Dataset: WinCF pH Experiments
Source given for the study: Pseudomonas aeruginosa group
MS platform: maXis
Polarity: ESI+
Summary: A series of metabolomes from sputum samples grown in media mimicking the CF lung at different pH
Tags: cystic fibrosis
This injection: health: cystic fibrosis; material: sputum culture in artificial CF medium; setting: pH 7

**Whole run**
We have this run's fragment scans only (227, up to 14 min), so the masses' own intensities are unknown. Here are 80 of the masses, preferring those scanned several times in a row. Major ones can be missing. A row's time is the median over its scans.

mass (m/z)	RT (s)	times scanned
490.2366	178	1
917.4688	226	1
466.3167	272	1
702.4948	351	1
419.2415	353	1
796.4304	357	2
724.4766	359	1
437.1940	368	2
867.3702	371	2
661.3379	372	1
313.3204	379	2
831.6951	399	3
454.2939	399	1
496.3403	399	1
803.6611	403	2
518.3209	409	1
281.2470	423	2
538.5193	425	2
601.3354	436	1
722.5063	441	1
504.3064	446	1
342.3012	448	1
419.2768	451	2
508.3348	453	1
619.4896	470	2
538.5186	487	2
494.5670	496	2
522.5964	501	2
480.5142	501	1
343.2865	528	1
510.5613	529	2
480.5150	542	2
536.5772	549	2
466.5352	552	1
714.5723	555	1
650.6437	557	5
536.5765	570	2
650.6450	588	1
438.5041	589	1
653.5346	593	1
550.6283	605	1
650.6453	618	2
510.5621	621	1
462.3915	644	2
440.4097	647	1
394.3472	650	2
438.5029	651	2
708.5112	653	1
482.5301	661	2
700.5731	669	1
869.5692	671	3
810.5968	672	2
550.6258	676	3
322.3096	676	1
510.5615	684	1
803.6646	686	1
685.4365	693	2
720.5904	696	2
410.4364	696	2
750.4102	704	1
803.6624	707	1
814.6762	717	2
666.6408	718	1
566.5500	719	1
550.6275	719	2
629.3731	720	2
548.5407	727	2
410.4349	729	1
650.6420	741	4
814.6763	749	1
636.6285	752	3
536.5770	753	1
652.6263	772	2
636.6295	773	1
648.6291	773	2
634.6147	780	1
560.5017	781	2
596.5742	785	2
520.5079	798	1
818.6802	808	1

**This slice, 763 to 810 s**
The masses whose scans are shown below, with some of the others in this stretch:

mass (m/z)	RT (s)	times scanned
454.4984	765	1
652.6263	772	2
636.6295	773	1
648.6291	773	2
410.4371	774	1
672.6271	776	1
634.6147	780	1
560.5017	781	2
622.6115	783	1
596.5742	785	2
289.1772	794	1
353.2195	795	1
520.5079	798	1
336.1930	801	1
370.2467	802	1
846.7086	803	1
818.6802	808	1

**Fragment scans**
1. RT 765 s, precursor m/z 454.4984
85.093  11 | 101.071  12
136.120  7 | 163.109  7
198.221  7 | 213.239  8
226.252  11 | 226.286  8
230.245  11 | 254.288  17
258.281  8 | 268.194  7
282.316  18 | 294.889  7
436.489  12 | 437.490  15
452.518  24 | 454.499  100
Mass differences fit H2O to 436.489. Best ion formula, uncertain: C30H64NO+.

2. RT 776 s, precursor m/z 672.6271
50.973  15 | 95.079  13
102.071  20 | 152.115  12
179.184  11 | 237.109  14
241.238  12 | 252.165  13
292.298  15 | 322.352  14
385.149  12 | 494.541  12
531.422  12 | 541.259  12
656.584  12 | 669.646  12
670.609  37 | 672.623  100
Ion formula C42H83NNaO3+; adduct and structure open. This ion alone may not settle the call.

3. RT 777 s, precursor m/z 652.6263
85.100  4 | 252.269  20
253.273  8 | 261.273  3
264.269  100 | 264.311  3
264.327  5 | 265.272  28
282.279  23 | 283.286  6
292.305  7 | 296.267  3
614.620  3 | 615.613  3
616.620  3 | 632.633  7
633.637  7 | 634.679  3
Assigned product ions: 282.279 C18H36NO+, 264.269 C18H34N+, 252.269 C17H34N+. Ion C41H82NO4+, likely [M+H]+ of C41H81NO4; structure open. Class: Sphingolipids.

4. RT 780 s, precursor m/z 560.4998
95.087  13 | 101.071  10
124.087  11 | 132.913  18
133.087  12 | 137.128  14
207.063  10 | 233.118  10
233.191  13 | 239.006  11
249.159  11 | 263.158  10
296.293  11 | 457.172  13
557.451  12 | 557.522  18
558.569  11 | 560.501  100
Ion formula C34H67NNaO3+; adduct and structure open. This ion alone may not settle the call.

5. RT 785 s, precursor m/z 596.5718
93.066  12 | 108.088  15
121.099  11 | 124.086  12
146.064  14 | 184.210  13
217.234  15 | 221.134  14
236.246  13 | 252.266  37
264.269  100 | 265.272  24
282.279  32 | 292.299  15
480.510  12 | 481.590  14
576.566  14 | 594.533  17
Mass differences fit HF to 576.566. Small ions: 124.086 C6H10N3+. Formula: undetermined. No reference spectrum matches.

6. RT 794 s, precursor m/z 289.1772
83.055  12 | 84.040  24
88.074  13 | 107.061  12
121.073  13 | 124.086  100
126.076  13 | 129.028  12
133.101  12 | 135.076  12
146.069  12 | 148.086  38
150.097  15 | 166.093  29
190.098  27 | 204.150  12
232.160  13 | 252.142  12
Small ions: 133.101 C10H13+. Formula: undetermined. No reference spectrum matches.

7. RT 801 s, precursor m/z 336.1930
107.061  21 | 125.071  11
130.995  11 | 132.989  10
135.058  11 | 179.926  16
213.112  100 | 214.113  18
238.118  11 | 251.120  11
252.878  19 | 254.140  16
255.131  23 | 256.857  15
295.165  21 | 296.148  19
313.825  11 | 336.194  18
Best ion formula, uncertain: C18H22N7+. Some main peaks are unassigned, so the spectrum may be mixed.

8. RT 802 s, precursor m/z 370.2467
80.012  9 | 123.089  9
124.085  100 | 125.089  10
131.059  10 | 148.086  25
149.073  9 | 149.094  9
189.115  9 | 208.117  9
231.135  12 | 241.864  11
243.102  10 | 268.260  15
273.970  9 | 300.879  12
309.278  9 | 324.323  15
Small ions: 148.086 C8H10N3+. Formula: undetermined. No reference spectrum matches.

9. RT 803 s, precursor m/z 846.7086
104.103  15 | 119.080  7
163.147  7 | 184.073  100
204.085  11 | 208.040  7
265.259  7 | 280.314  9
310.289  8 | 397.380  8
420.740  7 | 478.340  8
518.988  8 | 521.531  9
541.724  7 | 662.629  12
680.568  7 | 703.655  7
Best ion formula, uncertain: C48H98N2O7P+. What was isolated is the M+1 isotope of that ion.

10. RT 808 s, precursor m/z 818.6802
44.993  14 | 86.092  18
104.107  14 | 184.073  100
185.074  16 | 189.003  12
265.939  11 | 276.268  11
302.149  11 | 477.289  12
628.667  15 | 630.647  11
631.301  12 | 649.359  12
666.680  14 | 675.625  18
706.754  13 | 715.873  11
Best ion formula, uncertain: C46H94N2O7P+. What was isolated is the M+1 isotope of that ion.

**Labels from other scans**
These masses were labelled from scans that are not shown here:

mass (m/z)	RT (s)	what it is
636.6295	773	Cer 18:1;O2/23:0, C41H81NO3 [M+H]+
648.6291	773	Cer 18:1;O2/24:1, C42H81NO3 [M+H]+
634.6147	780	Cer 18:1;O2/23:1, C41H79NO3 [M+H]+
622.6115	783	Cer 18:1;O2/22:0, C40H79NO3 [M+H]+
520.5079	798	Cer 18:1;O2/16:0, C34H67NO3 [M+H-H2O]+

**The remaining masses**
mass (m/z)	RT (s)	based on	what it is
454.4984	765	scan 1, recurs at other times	tentatively C30H64NO+ (perhaps background, or a peak's tail)
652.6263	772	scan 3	probably C41H81NO4 [M+H]+
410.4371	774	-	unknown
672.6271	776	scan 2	probably C42H83NNaO3+
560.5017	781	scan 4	probably C34H67NNaO3+
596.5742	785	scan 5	unknown
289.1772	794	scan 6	unknown
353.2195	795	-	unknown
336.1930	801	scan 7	tentatively C18H22N7+ (the spectrum may be mixed)
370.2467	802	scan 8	unknown
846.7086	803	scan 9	perhaps an isotope peak of C48H98N2O7P+
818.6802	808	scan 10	perhaps an isotope peak of C46H94N2O7P+